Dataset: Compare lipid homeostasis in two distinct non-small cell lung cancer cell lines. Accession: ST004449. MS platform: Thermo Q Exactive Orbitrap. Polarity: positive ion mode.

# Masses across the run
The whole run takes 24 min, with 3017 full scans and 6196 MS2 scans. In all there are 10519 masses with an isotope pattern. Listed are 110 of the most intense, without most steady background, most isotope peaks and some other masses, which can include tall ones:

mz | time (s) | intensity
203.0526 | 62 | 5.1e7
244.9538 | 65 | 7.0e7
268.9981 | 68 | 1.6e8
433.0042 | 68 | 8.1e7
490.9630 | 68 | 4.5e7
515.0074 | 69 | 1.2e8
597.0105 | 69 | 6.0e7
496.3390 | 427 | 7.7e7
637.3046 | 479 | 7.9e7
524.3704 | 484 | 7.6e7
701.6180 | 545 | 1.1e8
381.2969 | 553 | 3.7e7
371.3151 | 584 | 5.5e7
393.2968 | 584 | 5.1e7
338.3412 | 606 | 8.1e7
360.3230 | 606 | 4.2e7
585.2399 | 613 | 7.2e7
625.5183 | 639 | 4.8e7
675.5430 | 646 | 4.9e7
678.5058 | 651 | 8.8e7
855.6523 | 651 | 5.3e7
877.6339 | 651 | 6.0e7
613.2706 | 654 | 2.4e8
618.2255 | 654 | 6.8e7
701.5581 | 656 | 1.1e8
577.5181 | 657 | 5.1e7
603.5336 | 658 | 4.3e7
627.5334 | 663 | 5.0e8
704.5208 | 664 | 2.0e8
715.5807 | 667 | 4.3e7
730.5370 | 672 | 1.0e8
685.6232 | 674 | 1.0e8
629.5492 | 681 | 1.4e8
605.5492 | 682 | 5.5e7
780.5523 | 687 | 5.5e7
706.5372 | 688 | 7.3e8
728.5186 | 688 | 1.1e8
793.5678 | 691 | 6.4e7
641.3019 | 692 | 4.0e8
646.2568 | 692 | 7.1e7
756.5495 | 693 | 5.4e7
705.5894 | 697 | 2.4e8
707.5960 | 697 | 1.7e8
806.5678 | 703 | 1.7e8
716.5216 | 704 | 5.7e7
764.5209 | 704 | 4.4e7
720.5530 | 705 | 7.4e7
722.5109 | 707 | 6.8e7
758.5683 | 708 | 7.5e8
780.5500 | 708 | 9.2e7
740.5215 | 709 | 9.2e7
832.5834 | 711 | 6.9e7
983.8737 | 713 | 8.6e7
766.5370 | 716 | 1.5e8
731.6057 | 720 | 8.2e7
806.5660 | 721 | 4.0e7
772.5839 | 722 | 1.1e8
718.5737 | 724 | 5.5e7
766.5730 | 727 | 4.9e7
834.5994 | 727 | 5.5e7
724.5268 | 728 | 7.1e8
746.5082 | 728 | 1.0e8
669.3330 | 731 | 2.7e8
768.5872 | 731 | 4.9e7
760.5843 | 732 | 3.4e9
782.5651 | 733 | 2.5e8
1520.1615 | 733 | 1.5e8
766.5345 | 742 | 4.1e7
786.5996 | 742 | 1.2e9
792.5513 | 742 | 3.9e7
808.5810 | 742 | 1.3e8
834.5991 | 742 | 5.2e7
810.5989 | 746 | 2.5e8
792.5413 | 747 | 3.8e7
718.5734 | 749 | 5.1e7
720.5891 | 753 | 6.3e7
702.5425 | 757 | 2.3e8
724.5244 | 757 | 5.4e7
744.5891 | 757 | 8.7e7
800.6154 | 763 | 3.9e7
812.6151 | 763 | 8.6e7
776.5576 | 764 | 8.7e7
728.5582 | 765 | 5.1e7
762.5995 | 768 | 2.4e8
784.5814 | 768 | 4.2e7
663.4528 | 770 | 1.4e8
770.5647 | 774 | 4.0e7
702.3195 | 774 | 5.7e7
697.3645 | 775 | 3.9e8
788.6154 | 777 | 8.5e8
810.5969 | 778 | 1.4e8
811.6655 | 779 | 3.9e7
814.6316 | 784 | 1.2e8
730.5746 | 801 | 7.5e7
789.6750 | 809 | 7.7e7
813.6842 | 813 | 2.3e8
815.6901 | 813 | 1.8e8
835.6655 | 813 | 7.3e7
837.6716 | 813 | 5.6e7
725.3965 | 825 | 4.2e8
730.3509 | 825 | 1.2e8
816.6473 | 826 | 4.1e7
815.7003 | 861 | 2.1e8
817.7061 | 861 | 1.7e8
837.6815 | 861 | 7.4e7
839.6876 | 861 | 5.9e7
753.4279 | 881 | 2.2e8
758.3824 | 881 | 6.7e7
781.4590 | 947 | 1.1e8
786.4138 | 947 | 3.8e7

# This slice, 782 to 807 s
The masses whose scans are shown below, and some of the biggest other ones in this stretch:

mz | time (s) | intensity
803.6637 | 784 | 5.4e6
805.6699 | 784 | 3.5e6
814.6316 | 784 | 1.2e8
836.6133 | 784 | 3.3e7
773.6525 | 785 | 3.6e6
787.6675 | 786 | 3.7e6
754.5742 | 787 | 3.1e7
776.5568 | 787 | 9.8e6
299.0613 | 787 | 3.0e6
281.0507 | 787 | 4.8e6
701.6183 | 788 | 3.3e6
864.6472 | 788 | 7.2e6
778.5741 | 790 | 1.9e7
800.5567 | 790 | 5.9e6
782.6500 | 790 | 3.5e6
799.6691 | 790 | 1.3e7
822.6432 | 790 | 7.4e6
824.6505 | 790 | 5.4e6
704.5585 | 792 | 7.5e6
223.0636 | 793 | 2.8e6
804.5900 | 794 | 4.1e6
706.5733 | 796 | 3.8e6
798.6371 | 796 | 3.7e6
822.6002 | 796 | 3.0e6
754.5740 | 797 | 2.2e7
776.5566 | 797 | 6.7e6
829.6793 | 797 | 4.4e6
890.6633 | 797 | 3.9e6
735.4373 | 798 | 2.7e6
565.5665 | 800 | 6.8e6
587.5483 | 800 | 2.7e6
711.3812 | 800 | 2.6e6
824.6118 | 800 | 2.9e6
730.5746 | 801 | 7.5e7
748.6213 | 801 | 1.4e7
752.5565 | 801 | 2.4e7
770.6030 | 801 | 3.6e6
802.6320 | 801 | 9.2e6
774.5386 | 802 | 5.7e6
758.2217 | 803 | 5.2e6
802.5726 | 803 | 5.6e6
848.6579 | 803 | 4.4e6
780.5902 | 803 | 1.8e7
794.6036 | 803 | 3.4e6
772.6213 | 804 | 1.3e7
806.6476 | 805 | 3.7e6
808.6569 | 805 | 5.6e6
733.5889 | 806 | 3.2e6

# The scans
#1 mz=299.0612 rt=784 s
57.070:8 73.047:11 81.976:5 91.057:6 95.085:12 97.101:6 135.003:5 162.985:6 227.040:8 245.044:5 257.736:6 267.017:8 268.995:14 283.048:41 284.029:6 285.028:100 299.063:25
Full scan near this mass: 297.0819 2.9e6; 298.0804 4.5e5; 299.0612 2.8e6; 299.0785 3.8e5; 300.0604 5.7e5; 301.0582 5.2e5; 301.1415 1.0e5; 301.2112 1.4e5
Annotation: Low-mass fragments fit 97.101 C7H13+, 95.085 C7H11+, 57.070 C4H9+. No confident formula. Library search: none.

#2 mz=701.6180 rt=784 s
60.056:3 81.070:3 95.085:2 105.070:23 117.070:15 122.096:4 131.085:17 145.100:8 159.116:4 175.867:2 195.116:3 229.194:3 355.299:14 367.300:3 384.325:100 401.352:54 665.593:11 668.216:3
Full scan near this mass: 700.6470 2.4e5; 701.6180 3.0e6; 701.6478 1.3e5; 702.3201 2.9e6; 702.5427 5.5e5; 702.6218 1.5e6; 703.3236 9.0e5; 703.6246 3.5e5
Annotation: Best ion formula, uncertain: C44H81N2O4+. Estimated probability 0.67. Class: Fatty Acyls.
Chance of each structure for C44H80N2O4 [M+H]+:
- CCCCCCC(O)CCCCCCCCCCC(=O)NCc1cccc(CNC(=O)CCCCCCCCCCC(O)CCCCCC)c1: 0.47
- none of these: 0.53
Peak formulas, by exact mass:
- 401.352 = C26H45N2O+
- 384.325 = C26H42NO+
- 355.299 = C25H39O+
- 145.100 = C11H13+
- 131.085 = C10H11+
- 122.096 = C8H12N+
- 117.070 = C9H9+
- 105.070 = C8H9+

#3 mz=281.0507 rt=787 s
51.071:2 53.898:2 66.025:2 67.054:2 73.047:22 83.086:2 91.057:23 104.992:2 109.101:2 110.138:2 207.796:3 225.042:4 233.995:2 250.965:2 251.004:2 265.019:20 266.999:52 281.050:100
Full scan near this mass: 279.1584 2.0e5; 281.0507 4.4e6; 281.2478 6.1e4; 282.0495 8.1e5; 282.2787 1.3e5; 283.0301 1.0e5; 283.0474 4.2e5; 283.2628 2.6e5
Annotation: Likely siloxane background ion. Estimated probability 0.95.

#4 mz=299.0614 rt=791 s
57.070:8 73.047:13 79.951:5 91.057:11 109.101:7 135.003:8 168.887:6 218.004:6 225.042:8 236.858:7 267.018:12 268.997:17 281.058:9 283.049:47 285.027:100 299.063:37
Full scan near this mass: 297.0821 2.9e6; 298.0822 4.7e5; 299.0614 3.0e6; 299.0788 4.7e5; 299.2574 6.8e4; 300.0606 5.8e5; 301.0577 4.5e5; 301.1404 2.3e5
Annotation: Low-mass fragments fit 57.070 C4H9+. No confident formula. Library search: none.

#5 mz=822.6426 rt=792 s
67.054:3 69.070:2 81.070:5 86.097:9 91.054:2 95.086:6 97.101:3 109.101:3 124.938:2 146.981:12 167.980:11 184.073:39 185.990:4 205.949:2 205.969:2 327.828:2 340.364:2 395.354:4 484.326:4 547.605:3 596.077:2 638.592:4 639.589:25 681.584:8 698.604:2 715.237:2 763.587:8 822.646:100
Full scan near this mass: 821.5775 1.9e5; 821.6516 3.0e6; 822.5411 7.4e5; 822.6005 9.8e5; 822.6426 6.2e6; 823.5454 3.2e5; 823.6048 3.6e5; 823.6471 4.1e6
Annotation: Low-mass fragments fit 109.101 C8H13+, 97.101 C7H13+, 95.086 C7H11+, 91.054 C7H7+, 86.097 C5H12N+, 81.070 C6H9+, 69.070 C5H9+, 67.054 C5H7+. No confident formula. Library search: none.

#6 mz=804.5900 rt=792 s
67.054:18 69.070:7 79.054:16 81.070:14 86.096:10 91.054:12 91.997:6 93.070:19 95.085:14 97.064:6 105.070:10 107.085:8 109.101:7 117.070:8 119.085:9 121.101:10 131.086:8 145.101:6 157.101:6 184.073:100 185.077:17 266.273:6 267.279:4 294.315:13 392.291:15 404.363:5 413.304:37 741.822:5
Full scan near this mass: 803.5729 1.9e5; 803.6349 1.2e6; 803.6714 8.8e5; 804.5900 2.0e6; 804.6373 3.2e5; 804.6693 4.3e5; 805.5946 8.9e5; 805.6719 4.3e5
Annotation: Ion formula C47H83NO7P+; adduct and structure open. Estimated probability 0.99.
Peak formulas, by exact mass:
- 413.304 = C27H41O3+
- 392.291 = C20H43NO4P+
- 294.315 = C20H40N+
- 184.073 = C5H15NO4P+
- 157.101 = C12H13+
- 145.101 = C11H13+
- 131.086 = C10H11+
- 121.101 = C9H13+
- 119.085 = C9H11+
- 117.070 = C9H9+
- 109.101 = C8H13+
- 107.085 = C8H11+
- 105.070 = C8H9+
- 97.064 = C6H9O+
- 95.085 = C7H11+
- 93.070 = C7H9+
- 91.997 = CH2NO4+
- 91.054 = C7H7+
- 86.096 = C5H12N+
- 81.070 = C6H9+
- 79.054 = C6H7+
- 69.070 = C5H9+
- 67.054 = C5H7+

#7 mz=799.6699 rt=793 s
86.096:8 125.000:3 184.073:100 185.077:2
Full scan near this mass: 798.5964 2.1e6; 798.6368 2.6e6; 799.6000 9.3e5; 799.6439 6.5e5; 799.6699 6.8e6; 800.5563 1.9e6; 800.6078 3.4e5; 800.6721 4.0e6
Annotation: Level 3: SM 41:2;O2 | C46H91N2O6P | [M+H]+. Sum composition; the individual chains are not resolved.
Peak formulas, by exact mass:
- 184.073 = C5H15NO4P+
- 86.096 = C5H12N+

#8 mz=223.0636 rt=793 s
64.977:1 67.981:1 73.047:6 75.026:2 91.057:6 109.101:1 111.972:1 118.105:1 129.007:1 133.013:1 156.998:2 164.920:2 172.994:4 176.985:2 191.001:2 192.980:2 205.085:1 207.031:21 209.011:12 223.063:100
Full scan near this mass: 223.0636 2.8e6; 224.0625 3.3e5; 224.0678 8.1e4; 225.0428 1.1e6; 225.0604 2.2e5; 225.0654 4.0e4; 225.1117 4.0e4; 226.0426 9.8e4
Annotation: Likely siloxane background ion. Estimated probability 0.95.

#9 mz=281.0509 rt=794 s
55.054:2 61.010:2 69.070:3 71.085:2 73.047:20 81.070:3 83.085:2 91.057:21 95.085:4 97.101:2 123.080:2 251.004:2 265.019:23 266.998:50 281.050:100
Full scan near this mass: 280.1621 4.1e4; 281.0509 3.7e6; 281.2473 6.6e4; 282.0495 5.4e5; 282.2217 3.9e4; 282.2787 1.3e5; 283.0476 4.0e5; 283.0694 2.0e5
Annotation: Likely siloxane background ion. Estimated probability 0.95.

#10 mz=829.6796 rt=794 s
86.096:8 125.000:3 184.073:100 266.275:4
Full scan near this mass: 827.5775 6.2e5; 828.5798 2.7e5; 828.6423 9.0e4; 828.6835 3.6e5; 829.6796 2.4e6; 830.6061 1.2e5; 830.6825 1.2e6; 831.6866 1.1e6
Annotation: Best ion formula, uncertain: C47H94N2O7P+. Estimated probability 0.64.
Peak formulas, by exact mass:
- 184.073 = C5H15NO4P+
- 86.096 = C5H12N+

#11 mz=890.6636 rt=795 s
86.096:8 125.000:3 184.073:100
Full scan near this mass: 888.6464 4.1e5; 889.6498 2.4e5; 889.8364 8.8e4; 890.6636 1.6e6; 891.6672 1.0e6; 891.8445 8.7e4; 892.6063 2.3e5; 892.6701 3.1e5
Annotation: [M+H]+ of PC 44:6, C52H92NO8P (rule-based lipid annotation). Sum composition; the individual chains are not resolved.
Peak formulas, by exact mass:
- 184.073 = C5H15NO4P+
- 86.096 = C5H12N+

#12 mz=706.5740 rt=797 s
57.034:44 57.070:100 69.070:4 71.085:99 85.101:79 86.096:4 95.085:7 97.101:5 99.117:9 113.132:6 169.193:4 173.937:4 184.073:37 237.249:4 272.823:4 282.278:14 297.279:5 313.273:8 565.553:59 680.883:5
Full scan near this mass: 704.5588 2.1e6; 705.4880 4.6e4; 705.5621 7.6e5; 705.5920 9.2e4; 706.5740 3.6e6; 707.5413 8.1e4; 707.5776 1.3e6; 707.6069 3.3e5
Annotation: Ion formula C39H81NO7P+; adduct and structure open. Estimated probability 0.98. Class: Glycerophospholipids.
Peak formulas, by exact mass:
- 565.553 = C37H73O3+
- 313.273 = C19H37O3+
- 297.279 = C19H37O2+
- 282.278 = C18H36NO+
- 184.073 = C5H15NO4P+
- 113.132 = C8H17+
- 99.117 = C7H15+
- 97.101 = C7H13+
- 95.085 = C7H11+
- 85.101 = C6H13+
- 71.085 = C5H11+
- 57.070 = C4H9+
- 57.034 = C3H5O+

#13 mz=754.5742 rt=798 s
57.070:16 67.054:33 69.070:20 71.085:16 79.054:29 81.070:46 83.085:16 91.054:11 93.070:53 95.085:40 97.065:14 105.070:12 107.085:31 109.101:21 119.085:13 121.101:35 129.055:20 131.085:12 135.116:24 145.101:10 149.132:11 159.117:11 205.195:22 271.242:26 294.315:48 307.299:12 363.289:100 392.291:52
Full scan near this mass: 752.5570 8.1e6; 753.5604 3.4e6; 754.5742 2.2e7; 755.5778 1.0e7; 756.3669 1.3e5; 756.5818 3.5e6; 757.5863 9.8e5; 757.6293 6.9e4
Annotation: Ion formula C43H81NO7P+; adduct and structure open. Estimated probability 1.00.
Peak formulas, by exact mass:
- 392.291 = C20H43NO4P+
- 363.289 = C23H39O3+
- 307.299 = C21H39O+
- 294.315 = C20H40N+
- 271.242 = C20H31+
- 205.195 = C15H25+
- 159.117 = C12H15+
- 149.132 = C11H17+
- 145.101 = C11H13+
- 135.116 = C10H15+
- 131.085 = C10H11+
- 129.055 = C6H9O3+
- 121.101 = C9H13+
- 119.085 = C9H11+
- 109.101 = C8H13+
- 107.085 = C8H11+
- 105.070 = C8H9+
- 97.065 = C6H9O+
- 95.085 = C7H11+
- 93.070 = C7H9+
- 91.054 = C7H7+
- 83.085 = C6H11+
- 81.070 = C6H9+
- 79.054 = C6H7+
- 71.085 = C5H11+
- 69.070 = C5H9+
- 67.054 = C5H7+
- 57.070 = C4H9+

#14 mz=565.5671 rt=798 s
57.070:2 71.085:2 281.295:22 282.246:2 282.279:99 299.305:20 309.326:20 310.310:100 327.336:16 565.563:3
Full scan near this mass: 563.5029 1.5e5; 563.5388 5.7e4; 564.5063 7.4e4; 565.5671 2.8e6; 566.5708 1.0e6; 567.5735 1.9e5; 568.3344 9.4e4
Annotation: Likely N-[2-(hexadecanoylamino)ethyl]octadecanamide, CCCCCCCCCCCCCCCCCC(=O)NCCNC(=O)CCCCCCCCCCCCCCC or a close isomer (C36H72N2O2, [M+H]+). Estimated probability 0.73.
Peak formulas, by exact mass:
- 565.563 = precursor
- 327.336 = C20H43N2O+
- 310.310 = C20H40NO+
- 309.326 = C20H41N2+
- 299.305 = C18H39N2O+
- 282.279 = C18H36NO+
- 281.295 = C18H37N2+

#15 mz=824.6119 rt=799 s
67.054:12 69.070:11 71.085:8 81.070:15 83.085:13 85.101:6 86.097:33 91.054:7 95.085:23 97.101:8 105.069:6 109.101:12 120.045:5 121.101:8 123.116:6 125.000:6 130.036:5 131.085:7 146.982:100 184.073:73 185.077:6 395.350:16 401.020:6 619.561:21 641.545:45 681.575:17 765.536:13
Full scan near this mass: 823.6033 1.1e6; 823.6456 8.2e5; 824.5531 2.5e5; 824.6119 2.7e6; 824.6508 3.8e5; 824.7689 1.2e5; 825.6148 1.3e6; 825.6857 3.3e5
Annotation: Probably PC 37:1, C45H88NO8P, as [M+Na]+. Estimated probability 0.73.
Peak formulas, by exact mass:
- 765.536 = C42H79NaO8P+ (C3H9N lost)
- 641.545 = C40H74NaO4+
- 619.561 = C38H76NaO4+
- 395.350 = C25H47O3+
- 146.982 = C2H5NaO4P+
- 131.085 = C10H11+
- 123.116 = C9H15+
- 121.101 = C9H13+
- 109.101 = C8H13+
- 105.069 = C8H9+
- 97.101 = C7H13+
- 95.085 = C7H11+
- 91.054 = C7H7+
- 86.097 = C5H12N+
- 85.101 = C6H13+
- 83.085 = C6H11+
- 81.070 = C6H9+
- 71.085 = C5H11+
- 69.070 = C5H9+
- 67.054 = C5H7+

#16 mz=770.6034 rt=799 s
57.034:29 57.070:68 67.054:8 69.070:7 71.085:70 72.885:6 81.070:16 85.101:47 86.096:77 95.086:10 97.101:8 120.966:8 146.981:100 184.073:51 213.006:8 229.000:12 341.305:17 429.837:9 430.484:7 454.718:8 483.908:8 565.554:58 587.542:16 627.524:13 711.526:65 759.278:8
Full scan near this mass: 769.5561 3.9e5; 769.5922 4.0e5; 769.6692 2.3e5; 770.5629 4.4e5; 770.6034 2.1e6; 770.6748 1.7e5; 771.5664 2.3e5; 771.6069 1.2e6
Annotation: Likely formula C42H86NO7P ([M+Na]+, ion C42H86NNaO7P+). Estimated probability 0.72. Class: Glycerophospholipids.
Peak formulas, by exact mass:
- 711.526 = C39H77NaO7P+ (C3H9N lost)
- 565.554 = C37H73O3+
- 341.305 = C21H41O3+
- 146.981 = C2H5NaO4P+
- 97.101 = C7H13+
- 95.086 = C7H11+
- 86.096 = C5H12N+
- 85.101 = C6H13+
- 81.070 = C6H9+
- 71.085 = C5H11+
- 69.070 = C5H9+
- 67.054 = C5H7+
- 57.070 = C4H9+
- 57.034 = C3H5O+

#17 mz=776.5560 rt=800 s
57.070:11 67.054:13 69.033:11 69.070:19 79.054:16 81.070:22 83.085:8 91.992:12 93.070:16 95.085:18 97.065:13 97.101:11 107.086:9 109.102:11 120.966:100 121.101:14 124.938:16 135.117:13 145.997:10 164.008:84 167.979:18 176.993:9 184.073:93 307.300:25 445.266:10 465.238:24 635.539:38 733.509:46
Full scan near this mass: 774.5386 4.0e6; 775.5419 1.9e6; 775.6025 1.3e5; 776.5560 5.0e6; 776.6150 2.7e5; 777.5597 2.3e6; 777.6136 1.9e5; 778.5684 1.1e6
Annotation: Best ion formula, uncertain: C43H80NNaO7P+. Estimated probability 0.54.
Peak formulas, by exact mass:
- 465.238 = C23H39NaO6P+
- 307.300 = C21H39O+
- 176.993 = C3H7NaO5P+
- 164.008 = C2H8NNaO4P+
- 145.997 = C2H6NNaO3P+
- 135.117 = C10H15+
- 121.101 = C9H13+
- 109.102 = C8H13+
- 107.086 = C8H11+
- 97.101 = C7H13+
- 97.065 = C6H9O+
- 95.085 = C7H11+
- 93.070 = C7H9+
- 83.085 = C6H11+
- 81.070 = C6H9+
- 79.054 = C6H7+
- 69.070 = C5H9+
- 69.033 = C4H5O+
- 67.054 = C5H7+
- 57.070 = C4H9+

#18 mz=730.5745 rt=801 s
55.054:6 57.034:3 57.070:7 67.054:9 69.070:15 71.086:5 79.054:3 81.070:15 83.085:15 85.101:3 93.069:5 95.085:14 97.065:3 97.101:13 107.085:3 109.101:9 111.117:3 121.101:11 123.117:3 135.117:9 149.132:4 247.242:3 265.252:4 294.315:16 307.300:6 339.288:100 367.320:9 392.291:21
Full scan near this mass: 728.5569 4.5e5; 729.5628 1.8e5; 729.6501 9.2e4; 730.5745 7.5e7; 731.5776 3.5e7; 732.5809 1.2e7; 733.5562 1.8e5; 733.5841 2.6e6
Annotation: Ion formula C41H81NO7P+; adduct and structure open. Estimated probability 1.00.
Peak formulas, by exact mass:
- 392.291 = C20H43NO4P+
- 367.320 = C23H43O3+
- 339.288 = C21H39O3+
- 307.300 = C21H39O+
- 294.315 = C20H40N+
- 265.252 = C18H33O+
- 149.132 = C11H17+
- 135.117 = C10H15+
- 121.101 = C9H13+
- 109.101 = C8H13+
- 97.101 = C7H13+
- 95.085 = C7H11+
- 93.069 = C7H9+
- 83.085 = C6H11+
- 81.070 = C6H9+
- 71.086 = C5H11+
- 69.070 = C5H9+
- 67.054 = C5H7+
- 57.070 = C4H9+
- 55.054 = C4H7+

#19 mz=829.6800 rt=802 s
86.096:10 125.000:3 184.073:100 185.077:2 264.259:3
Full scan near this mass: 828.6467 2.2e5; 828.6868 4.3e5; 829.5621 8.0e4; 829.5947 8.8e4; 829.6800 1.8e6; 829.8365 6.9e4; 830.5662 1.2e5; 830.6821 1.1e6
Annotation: Best ion formula, uncertain: C47H94N2O7P+. Estimated probability 0.64.
Peak formulas, by exact mass:
- 184.073 = C5H15NO4P+
- 86.096 = C5H12N+

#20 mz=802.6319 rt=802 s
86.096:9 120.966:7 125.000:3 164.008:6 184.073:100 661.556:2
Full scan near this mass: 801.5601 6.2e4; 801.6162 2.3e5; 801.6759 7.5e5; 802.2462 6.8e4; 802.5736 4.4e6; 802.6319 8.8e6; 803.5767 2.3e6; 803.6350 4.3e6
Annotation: Appears at about the same time as scan 15, and the two masses fit one molecule, C45H88NO8P, as [M+Na]+ there and [M+H]+ here. Level 3: PC 37:1 | C45H88NO8P | [M+H]+. Sum composition; the individual chains are not resolved.
Peak formulas, by exact mass:
- 184.073 = C5H15NO4P+
- 86.096 = C5H12N+

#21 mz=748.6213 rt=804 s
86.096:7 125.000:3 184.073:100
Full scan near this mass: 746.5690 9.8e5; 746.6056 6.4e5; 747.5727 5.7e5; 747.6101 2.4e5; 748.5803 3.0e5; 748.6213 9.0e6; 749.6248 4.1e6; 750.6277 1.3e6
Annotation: Comes out with scan 16, and the two masses fit one molecule, C42H86NO7P, as [M+Na]+ there and [M+H]+ here. Level 3: PC O-34:0 | C42H86NO7P | [M+H]+. Only the total of carbons and double bonds is known.
Peak formulas, by exact mass:
- 184.073 = C5H15NO4P+
- 86.096 = C5H12N+

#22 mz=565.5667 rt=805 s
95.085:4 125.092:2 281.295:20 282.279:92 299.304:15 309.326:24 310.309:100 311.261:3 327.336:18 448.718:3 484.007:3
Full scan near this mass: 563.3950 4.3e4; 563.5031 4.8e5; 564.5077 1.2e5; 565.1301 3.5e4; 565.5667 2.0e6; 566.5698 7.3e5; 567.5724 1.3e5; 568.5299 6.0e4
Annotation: Likely N-[2-(hexadecanoylamino)ethyl]octadecanamide, CCCCCCCCCCCCCCCCCC(=O)NCCNC(=O)CCCCCCCCCCCCCCC or a close isomer (C36H72N2O2, [M+H]+). Estimated probability 0.73.
Peak formulas, by exact mass:
- 327.336 = C20H43N2O+
- 310.309 = C20H40NO+
- 309.326 = C20H41N2+
- 282.279 = C18H36NO+
- 281.295 = C18H37N2+
- 95.085 = C7H11+

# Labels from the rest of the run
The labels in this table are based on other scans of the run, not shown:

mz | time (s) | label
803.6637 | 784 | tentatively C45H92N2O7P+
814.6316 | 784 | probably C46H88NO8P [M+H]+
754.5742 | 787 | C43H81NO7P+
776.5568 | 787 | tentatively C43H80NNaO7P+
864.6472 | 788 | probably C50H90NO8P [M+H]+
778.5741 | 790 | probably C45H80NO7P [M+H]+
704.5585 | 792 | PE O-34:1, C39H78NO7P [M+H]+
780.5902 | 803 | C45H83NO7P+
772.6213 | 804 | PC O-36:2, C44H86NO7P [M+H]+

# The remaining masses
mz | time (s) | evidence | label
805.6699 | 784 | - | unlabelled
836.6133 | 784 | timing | probably [M+Na]+ of the molecule that gives 814.6316 (C46H88NO8P)
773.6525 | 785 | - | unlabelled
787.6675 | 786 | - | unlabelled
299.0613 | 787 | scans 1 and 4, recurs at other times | unlabelled (perhaps background, or a peak's tail)
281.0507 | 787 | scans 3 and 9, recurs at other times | probably a siloxane background ion (perhaps background, or a peak's tail)
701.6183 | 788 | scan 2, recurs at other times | tentatively C44H81N2O4+ (perhaps background, or a peak's tail)
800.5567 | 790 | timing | probably [M+Na]+ of the molecule that gives 778.5741 (C45H80NO7P)
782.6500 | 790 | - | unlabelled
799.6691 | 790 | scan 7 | SM 41:2;O2, C46H91N2O6P [M+H]+
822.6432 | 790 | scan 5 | unlabelled
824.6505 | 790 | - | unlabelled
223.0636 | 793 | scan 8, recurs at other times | probably a siloxane background ion (perhaps background, or a peak's tail)
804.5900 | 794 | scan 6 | C47H83NO7P+
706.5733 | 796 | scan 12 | C39H81NO7P+
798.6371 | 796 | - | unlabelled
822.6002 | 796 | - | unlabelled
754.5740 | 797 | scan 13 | C43H81NO7P+
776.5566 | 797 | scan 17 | tentatively C43H80NNaO7P+
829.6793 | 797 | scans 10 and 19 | tentatively C47H94N2O7P+
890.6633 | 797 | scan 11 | PC 44:6, C52H92NO8P [M+H]+
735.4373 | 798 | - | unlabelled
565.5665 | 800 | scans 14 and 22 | likely N-[2-(hexadecanoylamino)ethyl]octadecanamide or an isomer, C36H72N2O2 [M+H]+, usually a lab contaminant
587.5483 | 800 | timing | probably [M+Na]+ of the molecule that gives 565.5665 (likely N-[2-(hexadecanoylamino)ethyl]octadecanamide or an isomer), usually a lab contaminant
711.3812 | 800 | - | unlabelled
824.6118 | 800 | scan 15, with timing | probably [M+Na]+ of the molecule that gives 802.6320 (PC 37:1)
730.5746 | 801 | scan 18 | C41H81NO7P+, which with 752.5565 and 774.5386 fits [M+H]+ of C41H80NO7P
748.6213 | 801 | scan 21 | PC O-34:0, C42H86NO7P [M+H]+
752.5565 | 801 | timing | probably [M+Na]+ of the molecule that gives 730.5746 (C41H80NO7P)
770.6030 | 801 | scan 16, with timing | probably [M+Na]+ of the molecule that gives 748.6213 (PC O-34:0)
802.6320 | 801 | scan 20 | PC 37:1, C45H88NO8P [M+H]+
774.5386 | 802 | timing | probably [M+2Na-H]+ of the molecule that gives 730.5746 (C41H80NO7P)
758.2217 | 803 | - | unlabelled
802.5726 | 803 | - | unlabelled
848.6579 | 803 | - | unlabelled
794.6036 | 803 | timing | probably [M+Na]+ of the molecule that gives 772.6213 (PC O-36:2)
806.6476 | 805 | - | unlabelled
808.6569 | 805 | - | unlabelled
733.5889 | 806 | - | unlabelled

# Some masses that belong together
- At 784 s, 2 masses probably come from one molecule, C46H88NO8P: 814.6316 [M+H]+ and 836.6133 [M+Na]+.
- At 790 s, 2 masses probably come from one molecule, C45H80NO7P: 778.5741 [M+H]+ and 800.5567 [M+Na]+.
- At 800 s, 2 masses probably come from one molecule, likely N-[2-(hexadecanoylamino)ethyl]octadecanamide or an isomer (C36H72N2O2), usually a lab contaminant: 565.5665 [M+H]+ and 587.5483 [M+Na]+.
- At 801 s, 2 masses probably come from one molecule, PC O-34:0 (C42H86NO7P): 748.6213 [M+H]+ and 770.6030 [M+Na]+.
- At 801 s, 2 masses probably come from one molecule, PC 37:1 (C45H88NO8P): 802.6320 [M+H]+ and 824.6118 [M+Na]+.
- At 801 s, 3 masses probably come from one molecule, C41H80NO7P: 730.5746 [M+H]+, 752.5565 [M+Na]+ and 774.5386 [M+2Na-H]+.
- At 804 s, 2 masses probably come from one molecule, PC O-36:2 (C44H86NO7P): 772.6213 [M+H]+ and 794.6036 [M+Na]+.